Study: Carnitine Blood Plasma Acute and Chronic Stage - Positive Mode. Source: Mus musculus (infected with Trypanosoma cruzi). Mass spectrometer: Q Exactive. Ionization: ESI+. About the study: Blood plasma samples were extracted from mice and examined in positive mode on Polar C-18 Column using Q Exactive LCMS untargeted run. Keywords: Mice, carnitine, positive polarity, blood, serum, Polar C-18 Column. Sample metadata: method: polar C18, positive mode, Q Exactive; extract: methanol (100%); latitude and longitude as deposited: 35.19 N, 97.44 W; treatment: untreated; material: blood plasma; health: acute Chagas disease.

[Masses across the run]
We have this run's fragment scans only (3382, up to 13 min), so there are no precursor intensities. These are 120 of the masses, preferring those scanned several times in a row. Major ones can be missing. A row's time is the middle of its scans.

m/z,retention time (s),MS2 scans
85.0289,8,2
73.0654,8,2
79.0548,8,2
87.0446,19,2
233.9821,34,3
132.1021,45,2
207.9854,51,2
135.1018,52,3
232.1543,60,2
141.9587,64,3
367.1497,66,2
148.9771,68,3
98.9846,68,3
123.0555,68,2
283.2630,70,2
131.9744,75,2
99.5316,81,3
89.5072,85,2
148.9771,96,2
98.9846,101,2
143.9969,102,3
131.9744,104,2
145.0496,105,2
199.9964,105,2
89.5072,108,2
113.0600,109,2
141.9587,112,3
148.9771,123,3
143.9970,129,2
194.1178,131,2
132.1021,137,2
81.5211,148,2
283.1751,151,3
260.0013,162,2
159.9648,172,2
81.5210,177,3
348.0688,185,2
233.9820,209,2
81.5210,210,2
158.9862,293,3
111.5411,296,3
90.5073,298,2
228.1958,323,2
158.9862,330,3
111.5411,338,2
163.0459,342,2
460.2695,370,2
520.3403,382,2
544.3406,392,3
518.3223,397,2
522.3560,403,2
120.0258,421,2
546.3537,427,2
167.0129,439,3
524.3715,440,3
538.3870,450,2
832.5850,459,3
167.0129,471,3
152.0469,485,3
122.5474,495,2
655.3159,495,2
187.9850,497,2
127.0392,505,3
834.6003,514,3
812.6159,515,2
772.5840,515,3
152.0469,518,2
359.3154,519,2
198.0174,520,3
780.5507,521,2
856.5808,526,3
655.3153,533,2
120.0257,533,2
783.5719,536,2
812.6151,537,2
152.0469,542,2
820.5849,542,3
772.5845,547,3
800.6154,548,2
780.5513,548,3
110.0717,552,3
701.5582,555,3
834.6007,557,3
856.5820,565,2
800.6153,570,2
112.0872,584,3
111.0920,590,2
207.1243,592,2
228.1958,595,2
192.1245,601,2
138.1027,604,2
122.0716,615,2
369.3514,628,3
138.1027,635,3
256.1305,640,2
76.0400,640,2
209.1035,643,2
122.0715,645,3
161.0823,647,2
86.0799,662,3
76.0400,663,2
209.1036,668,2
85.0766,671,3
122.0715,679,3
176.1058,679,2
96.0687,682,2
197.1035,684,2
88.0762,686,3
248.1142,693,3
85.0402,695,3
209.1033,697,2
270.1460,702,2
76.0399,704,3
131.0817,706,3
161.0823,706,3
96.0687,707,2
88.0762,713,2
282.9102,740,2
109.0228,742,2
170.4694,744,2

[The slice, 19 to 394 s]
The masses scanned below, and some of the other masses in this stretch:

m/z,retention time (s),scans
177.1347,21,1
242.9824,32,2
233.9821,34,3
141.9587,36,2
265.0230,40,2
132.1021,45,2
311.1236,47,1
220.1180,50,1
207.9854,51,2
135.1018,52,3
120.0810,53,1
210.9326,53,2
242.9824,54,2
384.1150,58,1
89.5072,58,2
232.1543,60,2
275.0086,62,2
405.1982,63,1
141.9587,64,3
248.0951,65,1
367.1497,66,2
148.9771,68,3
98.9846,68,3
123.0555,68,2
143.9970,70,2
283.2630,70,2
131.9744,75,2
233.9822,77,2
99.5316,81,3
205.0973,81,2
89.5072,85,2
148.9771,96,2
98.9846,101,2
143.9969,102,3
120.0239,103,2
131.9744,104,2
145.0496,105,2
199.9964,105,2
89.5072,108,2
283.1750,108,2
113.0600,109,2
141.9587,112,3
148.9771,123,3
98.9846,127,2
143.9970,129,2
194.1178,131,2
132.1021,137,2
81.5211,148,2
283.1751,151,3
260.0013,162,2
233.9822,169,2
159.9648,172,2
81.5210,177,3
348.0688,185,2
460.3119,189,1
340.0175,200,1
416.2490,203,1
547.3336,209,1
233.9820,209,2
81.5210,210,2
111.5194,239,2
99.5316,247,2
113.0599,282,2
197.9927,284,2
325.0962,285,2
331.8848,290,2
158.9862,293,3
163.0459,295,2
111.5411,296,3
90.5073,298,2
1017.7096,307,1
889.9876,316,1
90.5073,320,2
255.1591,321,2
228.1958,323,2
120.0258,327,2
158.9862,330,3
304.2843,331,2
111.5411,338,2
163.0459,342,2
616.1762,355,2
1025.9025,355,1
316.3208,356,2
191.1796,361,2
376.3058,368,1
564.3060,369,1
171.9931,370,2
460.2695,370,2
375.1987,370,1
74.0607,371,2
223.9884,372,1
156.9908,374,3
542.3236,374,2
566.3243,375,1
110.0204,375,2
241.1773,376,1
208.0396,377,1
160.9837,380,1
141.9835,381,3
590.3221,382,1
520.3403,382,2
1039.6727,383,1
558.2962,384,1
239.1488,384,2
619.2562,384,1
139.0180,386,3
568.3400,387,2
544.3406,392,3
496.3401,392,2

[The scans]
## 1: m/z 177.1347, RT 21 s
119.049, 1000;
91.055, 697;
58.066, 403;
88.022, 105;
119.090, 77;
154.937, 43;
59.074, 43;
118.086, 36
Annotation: Tentative composition C6H17N4O2+. The call may need more than this one scan. Much of the strong signal is not assigned to this ion.

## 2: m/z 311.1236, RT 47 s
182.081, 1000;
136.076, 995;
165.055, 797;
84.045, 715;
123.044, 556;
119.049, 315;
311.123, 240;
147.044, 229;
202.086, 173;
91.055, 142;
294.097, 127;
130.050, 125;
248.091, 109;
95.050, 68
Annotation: Peaks explained: 182.081 C9H12NO3+, 165.055 C9H9O3+, 136.076 C8H10NO+, 84.045 C4H6NO+. Putatively Glutamyltyrosine (C14H18N2O6, [M+H]+): NC(CCC(=O)NC(Cc1ccc(O)cc1)C(=O)O)C(=O)O. (Carboxylic acids and derivatives)

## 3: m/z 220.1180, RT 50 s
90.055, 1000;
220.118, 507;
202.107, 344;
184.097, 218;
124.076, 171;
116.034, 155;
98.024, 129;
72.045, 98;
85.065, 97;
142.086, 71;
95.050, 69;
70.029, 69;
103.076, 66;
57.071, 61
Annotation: Fragment formulas: 202.107 C9H16NO4+, 184.097 C9H14NO3+, 124.076 C7H10NO+, 90.055 C3H8NO2+. [M+H]+, C9H17NO5, CC(C)(CO)C(O)C(=O)NCCC(=O)O, pantothenic acid [level 2]. Compound class: Organic oxygen compounds > Organooxygen compounds.

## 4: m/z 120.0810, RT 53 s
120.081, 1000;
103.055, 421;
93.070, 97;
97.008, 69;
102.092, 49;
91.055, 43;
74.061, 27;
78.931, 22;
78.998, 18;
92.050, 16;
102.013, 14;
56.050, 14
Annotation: Assigned product ions: 103.055 C8H7+, 93.070 C7H9+. Composition C8H10N+; not identified further. Estimated probability 1.00. Likely class: Organonitrogen compounds.

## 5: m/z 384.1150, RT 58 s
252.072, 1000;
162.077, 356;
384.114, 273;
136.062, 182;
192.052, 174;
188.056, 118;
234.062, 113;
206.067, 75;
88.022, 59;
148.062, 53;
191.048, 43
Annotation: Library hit: S-N6-succinyladenosine; C14H17N5O8; [M+H]+; O=C(O)CC(Nc1ncnc2c1ncn2C1OC(CO)C(O)C1O)C(=O)O. Belongs to Nucleosides, nucleotides, and analogues / Purine nucleosides.

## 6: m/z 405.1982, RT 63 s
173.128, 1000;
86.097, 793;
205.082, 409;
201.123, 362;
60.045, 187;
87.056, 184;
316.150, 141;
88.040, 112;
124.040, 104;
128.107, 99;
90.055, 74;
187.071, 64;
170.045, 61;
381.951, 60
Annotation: Peaks explained: 173.128 C8H17N2O2+, 86.097 C5H12N+. C16H29N4O8+; most likely C16H28N4O8 as [M+H]+. No structure assigned. Estimated probability 1.00. Likely class: Polypeptides.
Structure candidates for C16H28N4O8 [M+H]+, most likely first:
CC(C)CC(NC(=O)C(N)CO)C(=O)NC(CC(=O)O)C(=O)NC(C)C(=O)O (in silico) (17%)
none of these (83%)

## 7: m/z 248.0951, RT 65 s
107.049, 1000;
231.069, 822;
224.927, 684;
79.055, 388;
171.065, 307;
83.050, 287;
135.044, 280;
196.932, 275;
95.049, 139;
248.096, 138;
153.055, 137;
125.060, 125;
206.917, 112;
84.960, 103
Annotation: Fragments: 231.069 C10H15O4S+, 107.049 C7H7O+, 79.055 C6H7+. Composition C10H18NO4S+; not identified further. Estimated probability 0.99.

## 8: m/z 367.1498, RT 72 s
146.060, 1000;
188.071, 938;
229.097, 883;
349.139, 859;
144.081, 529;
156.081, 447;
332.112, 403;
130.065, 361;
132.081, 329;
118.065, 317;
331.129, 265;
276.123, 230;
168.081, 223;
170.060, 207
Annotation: Assigned ions: 229.097 C13H13N2O2+, 188.071 C11H10NO2+, 146.060 C9H8NO+. [M+H]+ of C17H22N2O7. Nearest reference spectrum 1-beta-D-Glucopyranosyl-L-tryptophan, NC(Cc1cn(C2OC(CO)C(O)C(O)C2O)c2ccccc12)C(=O)O; the fit is partial, so an isomer is as likely. (Nucleosides, nucleotides, and analogues > Nucleoside and nucleotide analogues)

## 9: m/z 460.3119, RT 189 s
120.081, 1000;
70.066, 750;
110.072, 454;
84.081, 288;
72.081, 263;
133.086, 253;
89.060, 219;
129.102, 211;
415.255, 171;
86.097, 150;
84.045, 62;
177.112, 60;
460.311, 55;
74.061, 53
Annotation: Precursor loses C2H7N to 415.255. By mass alone: 120.081 C8H10N+, 110.072 C5H8N3+, 84.081 C5H10N+, 72.081 C4H10N+, 70.066 C4H8N+.

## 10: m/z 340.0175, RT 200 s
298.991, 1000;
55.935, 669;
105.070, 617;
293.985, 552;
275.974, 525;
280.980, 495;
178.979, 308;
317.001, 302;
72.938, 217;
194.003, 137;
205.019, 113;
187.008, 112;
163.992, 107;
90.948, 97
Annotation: Reads as iron adduct ion (FeC12H16N2O4S+). Estimated probability 0.65.

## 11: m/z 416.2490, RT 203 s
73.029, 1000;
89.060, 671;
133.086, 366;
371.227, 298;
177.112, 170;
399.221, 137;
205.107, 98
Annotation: Fragments: 133.086 C6H13O3+, 89.060 C4H9O2+, 73.029 C3H5O2+. C17H38NO10+; most likely C17H34O10 as [M+NH4]+. No structure assigned. Estimated probability 0.89. Likely class: Carboxylic acids and derivatives.
Structure candidates for C17H34O10 [M+NH4]+, most likely first:
O=COCCOCCOCCOCCOCCOCCOCCOCCO (in silico) (21%)
none of these (79%)

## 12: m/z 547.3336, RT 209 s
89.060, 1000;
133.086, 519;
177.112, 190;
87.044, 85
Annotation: Assigned product ions: 133.086 C6H13O3+, 89.060 C4H9O2+. [M+H]+ of C24H50O13, probably dodecaethylene glycol, OCCOCCOCCOCCOCCOCCOCCOCCOCCOCCOCCOCCO. Estimated probability 0.84. Likely class: Organooxygen compounds.
Structure candidates for C24H50O13 [M+H]+, most likely first:
dodecaethylene glycol, OCCOCCOCCOCCOCCOCCOCCOCCOCCOCCOCCOCCO (84%)
none of these (16%)

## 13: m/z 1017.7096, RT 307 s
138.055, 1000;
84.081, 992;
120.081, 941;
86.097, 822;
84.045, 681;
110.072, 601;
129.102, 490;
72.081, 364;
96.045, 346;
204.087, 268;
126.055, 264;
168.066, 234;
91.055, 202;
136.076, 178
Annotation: By mass alone: 120.081 C8H10N+, 110.072 C5H8N3+, 86.097 C5H12N+, 84.081 C5H10N+, 84.045 C4H6NO+.

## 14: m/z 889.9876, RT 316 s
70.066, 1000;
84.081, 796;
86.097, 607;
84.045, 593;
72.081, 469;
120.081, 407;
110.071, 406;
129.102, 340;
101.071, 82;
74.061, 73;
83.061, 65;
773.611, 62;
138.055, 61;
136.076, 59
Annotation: By mass alone: 86.097 C5H12N+, 84.081 C5H10N+, 84.045 C4H6NO+, 72.081 C4H10N+, 70.066 C4H8N+.

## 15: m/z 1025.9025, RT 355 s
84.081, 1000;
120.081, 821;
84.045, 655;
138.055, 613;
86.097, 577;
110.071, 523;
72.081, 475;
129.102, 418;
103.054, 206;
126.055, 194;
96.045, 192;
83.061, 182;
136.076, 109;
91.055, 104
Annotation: By mass alone: 120.081 C8H10N+, 110.071 C5H8N3+, 86.097 C5H12N+, 84.081 C5H10N+, 84.045 C4H6NO+.

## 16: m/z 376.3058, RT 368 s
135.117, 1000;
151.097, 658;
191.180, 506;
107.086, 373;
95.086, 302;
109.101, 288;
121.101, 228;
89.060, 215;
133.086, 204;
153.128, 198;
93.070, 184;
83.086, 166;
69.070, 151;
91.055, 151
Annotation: C20H42NO5+; most likely C20H38O5 as [M+NH4]+. No structure assigned. Estimated probability 0.89.

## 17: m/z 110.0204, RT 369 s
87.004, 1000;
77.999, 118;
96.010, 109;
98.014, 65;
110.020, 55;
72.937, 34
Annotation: Reads as inorganic or metal-containing ion. This scan alone may not settle the call. Estimated probability 0.90.

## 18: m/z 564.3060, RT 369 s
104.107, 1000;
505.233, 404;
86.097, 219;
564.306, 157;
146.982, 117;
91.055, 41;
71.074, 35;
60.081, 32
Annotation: Precursor loses C3H9N to 505.233. Peaks explained: 505.233 C25H39NaO7P+, 146.982 C2H5NaO4P+, 104.107 C5H14NO+, 86.097 C5H12N+. Tentatively the lipid LPC 20:5 (C28H48NO7P, [M+Na]+). Estimated probability 0.51.

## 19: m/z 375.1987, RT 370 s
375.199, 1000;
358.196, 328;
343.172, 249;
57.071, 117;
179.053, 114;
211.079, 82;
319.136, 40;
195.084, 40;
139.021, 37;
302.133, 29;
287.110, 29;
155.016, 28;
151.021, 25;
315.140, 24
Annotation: Reads as iron adduct ion (FeC18H38NOCl+). Estimated probability 0.62.

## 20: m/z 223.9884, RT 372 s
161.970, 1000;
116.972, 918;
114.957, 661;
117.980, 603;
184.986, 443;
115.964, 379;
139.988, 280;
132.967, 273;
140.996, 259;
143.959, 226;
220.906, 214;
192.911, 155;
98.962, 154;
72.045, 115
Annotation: Reads as inorganic or metal-containing ion. Estimated probability 0.80.

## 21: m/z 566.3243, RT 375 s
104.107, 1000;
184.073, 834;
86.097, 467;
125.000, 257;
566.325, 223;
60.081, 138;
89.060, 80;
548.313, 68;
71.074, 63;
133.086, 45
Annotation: C28H50NNaO7P+; most likely C28H50NO7P as [M+Na]+. No structure assigned. This scan alone may not settle the call. Estimated probability 0.71.

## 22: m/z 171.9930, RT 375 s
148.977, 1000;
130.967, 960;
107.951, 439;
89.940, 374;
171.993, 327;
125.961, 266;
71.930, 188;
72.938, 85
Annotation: Reads as inorganic or metal-containing ion. Estimated probability 0.80.

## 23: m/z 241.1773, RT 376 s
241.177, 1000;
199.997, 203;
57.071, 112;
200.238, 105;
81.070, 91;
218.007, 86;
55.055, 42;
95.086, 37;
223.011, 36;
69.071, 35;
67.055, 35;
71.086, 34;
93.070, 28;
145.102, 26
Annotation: Assigned product ions: 81.070 C6H9+, 57.071 C4H9+. Tentative composition C12H26NaO3+.

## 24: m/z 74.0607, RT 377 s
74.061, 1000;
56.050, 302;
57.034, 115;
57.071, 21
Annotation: Precursor loses NH3 to 57.034, H2O to 56.050. Peaks explained: 57.034 C3H5O+, 56.050 C3H6N+. Tentative composition C3H8NO+. Estimated probability 0.89.
Structure candidates for C3H7NO [M+H]+, most likely first:
2-aminoprop-2-en-1-ol, C=C(N)CO (15%)
N-Methylacetamide, CNC(C)=O (11%)
Propanamide, CCC(N)=O (9%)
3-aminoprop-2-en-1-ol, NC=CCO (8%)
Aminoacetone, CC(=O)CN (7%)
none of these (50%)

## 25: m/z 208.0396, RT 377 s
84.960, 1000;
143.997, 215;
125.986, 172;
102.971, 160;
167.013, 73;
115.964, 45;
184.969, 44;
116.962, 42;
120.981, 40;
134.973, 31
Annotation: Reads as calcium adduct ion (CaC7H10N3O2+). Estimated probability 0.80.

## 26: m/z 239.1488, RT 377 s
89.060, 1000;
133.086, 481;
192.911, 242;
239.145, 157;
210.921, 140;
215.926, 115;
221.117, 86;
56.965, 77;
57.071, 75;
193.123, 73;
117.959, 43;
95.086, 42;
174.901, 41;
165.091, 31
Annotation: Fragments: 133.086 C6H13O3+, 89.060 C4H9O2+. [M+H]+ of C10H22O6, probably pentaethylene glycol, OCCOCCOCCOCCOCCO. Estimated probability 0.89. Likely class: Organooxygen compounds.
Structure candidates for C10H22O6 [M+H]+, most likely first:
pentaethylene glycol, OCCOCCOCCOCCOCCO (89%)
none of these (11%)

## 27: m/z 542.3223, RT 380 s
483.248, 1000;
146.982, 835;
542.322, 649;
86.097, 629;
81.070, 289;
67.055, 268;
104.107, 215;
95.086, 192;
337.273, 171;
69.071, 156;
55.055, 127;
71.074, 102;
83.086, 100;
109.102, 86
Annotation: Comes out with scan 18, and together they fit one molecule, C28H48NO7P, as [M+Na]+ there and [M+H]+ here. From this scan alone: Fragment formulas: 483.248 C23H41NaO7P+, 146.982 C2H5NaO4P+, 104.107 C5H14NO+, 86.097 C5H12N+, 81.070 C6H9+, 67.055 C5H7+. Likely the lipid LPC 18:2 (C26H50NO7P, [M+Na]+). Estimated probability 0.85.

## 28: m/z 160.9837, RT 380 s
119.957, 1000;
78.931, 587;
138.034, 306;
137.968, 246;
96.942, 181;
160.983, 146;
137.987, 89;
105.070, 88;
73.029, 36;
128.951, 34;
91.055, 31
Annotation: Reads as inorganic or metal-containing ion. Estimated probability 0.80.

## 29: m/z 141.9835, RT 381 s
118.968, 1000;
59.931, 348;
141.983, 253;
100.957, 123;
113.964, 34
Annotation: Reads as inorganic or metal-containing ion. This scan alone may not settle the call. Estimated probability 0.75.

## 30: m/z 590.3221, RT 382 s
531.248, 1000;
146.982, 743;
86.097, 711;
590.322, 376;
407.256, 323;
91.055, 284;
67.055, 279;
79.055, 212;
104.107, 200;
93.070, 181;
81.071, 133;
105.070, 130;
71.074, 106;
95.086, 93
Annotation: Tentatively the lipid LPC 22:6 (C30H50NO7P, [M+Na]+). Estimated probability 0.60.

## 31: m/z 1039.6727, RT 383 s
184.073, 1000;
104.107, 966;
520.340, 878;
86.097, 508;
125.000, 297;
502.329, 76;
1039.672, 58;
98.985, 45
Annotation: Tentative composition C52H101N2O14P2+. Estimated probability 0.80.

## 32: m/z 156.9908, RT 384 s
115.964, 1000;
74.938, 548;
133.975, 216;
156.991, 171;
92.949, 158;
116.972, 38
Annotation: Reads as inorganic or metal-containing ion. Estimated probability 0.80.

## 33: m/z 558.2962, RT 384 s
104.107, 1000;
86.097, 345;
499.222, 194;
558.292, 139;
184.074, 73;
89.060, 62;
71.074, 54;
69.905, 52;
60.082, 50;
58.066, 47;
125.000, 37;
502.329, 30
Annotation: Fragment formulas: 499.222 C23H41KO7P+, 104.107 C5H14NO+, 86.097 C5H12N+, 60.082 C3H10N+. Tentatively the lipid LPC 18:2 (C26H50NO7P, [M+K]+). Estimated probability 0.57.

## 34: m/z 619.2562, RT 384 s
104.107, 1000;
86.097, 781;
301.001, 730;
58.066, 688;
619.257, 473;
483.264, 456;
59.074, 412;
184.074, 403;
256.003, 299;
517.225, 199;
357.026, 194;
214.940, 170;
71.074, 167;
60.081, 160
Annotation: By mass alone: 104.107 C5H14NO+, 86.097 C5H12N+, 60.081 C3H10N+, 58.066 C3H8N+.

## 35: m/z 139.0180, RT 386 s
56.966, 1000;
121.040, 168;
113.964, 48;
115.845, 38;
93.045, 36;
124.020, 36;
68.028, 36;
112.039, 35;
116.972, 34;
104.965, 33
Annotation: Reads as calcium adduct ion (CaC4H7N2O+). This scan alone may not settle the call. Estimated probability 0.90.

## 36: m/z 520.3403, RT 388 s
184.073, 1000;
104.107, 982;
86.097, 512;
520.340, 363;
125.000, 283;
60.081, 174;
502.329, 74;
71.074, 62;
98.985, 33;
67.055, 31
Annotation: Comes out with scan 33, and together they fit one molecule, C26H50NO7P, as [M+K]+ there and [M+H]+ here. Fragment formulas: 184.073 C5H15NO4P+, 104.107 C5H14NO+. Level 3: LPC 18:2 | C26H50NO7P | [M+H]+. The chain is known only by its carbons and double bonds.

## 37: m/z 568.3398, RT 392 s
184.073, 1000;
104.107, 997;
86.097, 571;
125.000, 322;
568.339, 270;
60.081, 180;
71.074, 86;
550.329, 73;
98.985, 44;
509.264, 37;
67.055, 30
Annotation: Elutes with scan 30, and together they fit one molecule, C30H50NO7P, as [M+Na]+ there and [M+H]+ here. Tentatively the lipid LPC 22:6 (C30H50NO7P, [M+H]+). Estimated probability 0.55.

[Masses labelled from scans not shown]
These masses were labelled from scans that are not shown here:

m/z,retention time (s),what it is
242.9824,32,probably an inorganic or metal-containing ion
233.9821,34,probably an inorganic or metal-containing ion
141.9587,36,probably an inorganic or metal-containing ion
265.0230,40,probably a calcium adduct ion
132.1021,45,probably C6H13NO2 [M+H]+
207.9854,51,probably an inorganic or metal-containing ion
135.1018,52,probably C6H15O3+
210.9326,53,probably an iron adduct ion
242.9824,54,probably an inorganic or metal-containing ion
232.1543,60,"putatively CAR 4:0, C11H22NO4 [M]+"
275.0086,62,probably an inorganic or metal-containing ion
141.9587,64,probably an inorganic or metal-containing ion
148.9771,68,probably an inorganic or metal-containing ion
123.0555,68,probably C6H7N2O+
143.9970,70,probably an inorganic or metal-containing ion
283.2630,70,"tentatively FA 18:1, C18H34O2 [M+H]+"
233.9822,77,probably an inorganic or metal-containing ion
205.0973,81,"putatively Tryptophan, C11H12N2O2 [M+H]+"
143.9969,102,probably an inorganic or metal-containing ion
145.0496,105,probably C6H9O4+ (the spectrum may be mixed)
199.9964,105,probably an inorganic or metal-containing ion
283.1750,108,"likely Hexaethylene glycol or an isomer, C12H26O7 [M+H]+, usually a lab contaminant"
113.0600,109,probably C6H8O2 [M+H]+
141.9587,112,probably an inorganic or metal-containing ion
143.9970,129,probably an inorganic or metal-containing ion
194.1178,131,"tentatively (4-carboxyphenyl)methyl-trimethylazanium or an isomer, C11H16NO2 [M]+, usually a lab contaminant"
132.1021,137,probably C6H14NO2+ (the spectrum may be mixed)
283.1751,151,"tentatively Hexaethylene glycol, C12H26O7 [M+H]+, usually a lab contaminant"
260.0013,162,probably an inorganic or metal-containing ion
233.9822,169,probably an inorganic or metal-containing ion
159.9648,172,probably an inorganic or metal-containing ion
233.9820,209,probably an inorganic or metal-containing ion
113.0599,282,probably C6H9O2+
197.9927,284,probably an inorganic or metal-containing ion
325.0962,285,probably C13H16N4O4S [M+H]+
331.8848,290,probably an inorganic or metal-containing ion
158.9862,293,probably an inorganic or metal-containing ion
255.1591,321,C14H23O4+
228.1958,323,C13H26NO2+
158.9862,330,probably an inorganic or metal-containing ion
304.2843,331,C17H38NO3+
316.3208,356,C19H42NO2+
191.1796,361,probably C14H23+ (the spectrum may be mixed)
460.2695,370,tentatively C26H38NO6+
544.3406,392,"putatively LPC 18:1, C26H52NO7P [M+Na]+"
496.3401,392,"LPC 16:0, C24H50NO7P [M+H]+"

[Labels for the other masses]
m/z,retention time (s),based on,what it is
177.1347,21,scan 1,tentatively C6H17N4O2+ (the spectrum may be mixed)
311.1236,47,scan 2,"putatively Glutamyltyrosine, C14H18N2O6 [M+H]+"
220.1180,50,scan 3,"putatively pantothenic acid, C9H17NO5 [M+H]+"
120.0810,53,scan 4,C8H10N+
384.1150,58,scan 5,"putatively S-N6-succinyladenosine, C14H17N5O8 [M+H]+"
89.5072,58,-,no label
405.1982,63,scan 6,probably C16H28N4O8 [M+H]+
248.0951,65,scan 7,C10H18NO4S+
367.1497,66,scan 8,"tentatively 1-beta-D-Glucopyranosyl-L-tryptophan or an isomer, C17H22N2O7 [M+H]+"
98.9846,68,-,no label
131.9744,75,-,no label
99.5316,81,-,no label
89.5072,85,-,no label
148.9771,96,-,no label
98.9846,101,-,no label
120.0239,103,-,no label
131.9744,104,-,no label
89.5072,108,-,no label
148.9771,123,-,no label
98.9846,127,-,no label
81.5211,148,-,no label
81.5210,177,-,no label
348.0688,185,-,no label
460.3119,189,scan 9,no label
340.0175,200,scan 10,probably an iron adduct ion
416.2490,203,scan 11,probably C17H34O10 [M+NH4]+
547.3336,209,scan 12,"likely dodecaethylene glycol, C24H50O13 [M+H]+, usually a lab contaminant"
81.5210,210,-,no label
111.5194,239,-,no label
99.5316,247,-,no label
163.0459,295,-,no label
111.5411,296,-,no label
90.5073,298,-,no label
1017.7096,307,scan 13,no label
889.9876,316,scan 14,no label
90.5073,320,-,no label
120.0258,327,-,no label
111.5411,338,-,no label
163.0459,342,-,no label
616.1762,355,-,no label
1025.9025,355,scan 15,no label
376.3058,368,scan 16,probably C20H38O5 [M+NH4]+
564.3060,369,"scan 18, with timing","tentatively LPC 20:5, C28H48NO7P [M+Na]+, though it may just be [M+2Na-H]+ of the molecule that gives 542.3236 (likely LPC 18:2)"
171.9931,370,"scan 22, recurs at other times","probably an inorganic or metal-containing ion (perhaps background, or a peak's tail)"
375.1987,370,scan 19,probably an iron adduct ion
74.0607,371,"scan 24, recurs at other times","tentatively C3H8NO+ (perhaps background, or a peak's tail)"
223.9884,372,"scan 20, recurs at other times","probably an inorganic or metal-containing ion (perhaps background, or a peak's tail)"
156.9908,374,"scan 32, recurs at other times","probably an inorganic or metal-containing ion (perhaps background, or a peak's tail)"
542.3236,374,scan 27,"likely LPC 18:2, C26H50NO7P [M+Na]+"
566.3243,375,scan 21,probably C28H50NO7P [M+Na]+
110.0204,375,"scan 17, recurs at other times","probably an inorganic or metal-containing ion (perhaps background, or a peak's tail)"
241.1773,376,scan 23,tentatively C12H26NaO3+
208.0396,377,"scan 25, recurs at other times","probably a calcium adduct ion (perhaps background, or a peak's tail)"
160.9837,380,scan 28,probably an inorganic or metal-containing ion
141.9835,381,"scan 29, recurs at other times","probably an inorganic or metal-containing ion (perhaps background, or a peak's tail)"
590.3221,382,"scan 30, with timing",probably [M+Na]+ of the molecule that gives 568.3400 (tentatively LPC 22:6)
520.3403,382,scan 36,"LPC 18:2, C26H50NO7P [M+H]+"
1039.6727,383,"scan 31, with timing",probably [2M+H]+ of the molecule that gives 520.3403 (LPC 18:2)
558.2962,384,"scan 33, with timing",probably [M+K]+ of the molecule that gives 520.3403 (LPC 18:2)
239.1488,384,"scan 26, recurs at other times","likely pentaethylene glycol, C10H22O6 [M+H]+, usually a lab contaminant (perhaps background, or a peak's tail)"
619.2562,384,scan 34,no label
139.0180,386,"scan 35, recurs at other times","probably a calcium adduct ion (perhaps background, or a peak's tail)"
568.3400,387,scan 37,"tentatively LPC 22:6, C30H50NO7P [M+H]+"

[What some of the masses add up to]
- At 382 s, 3 masses probably come from one molecule, LPC 18:2 (C26H50NO7P): 520.3403 [M+H]+, 558.2962 [M+K]+ and 1039.6727 [2M+H]+.
- At 387 s, 2 masses probably come from one molecule, tentatively LPC 22:6 (C30H50NO7P): 568.3400 [M+H]+ and 590.3221 [M+Na]+.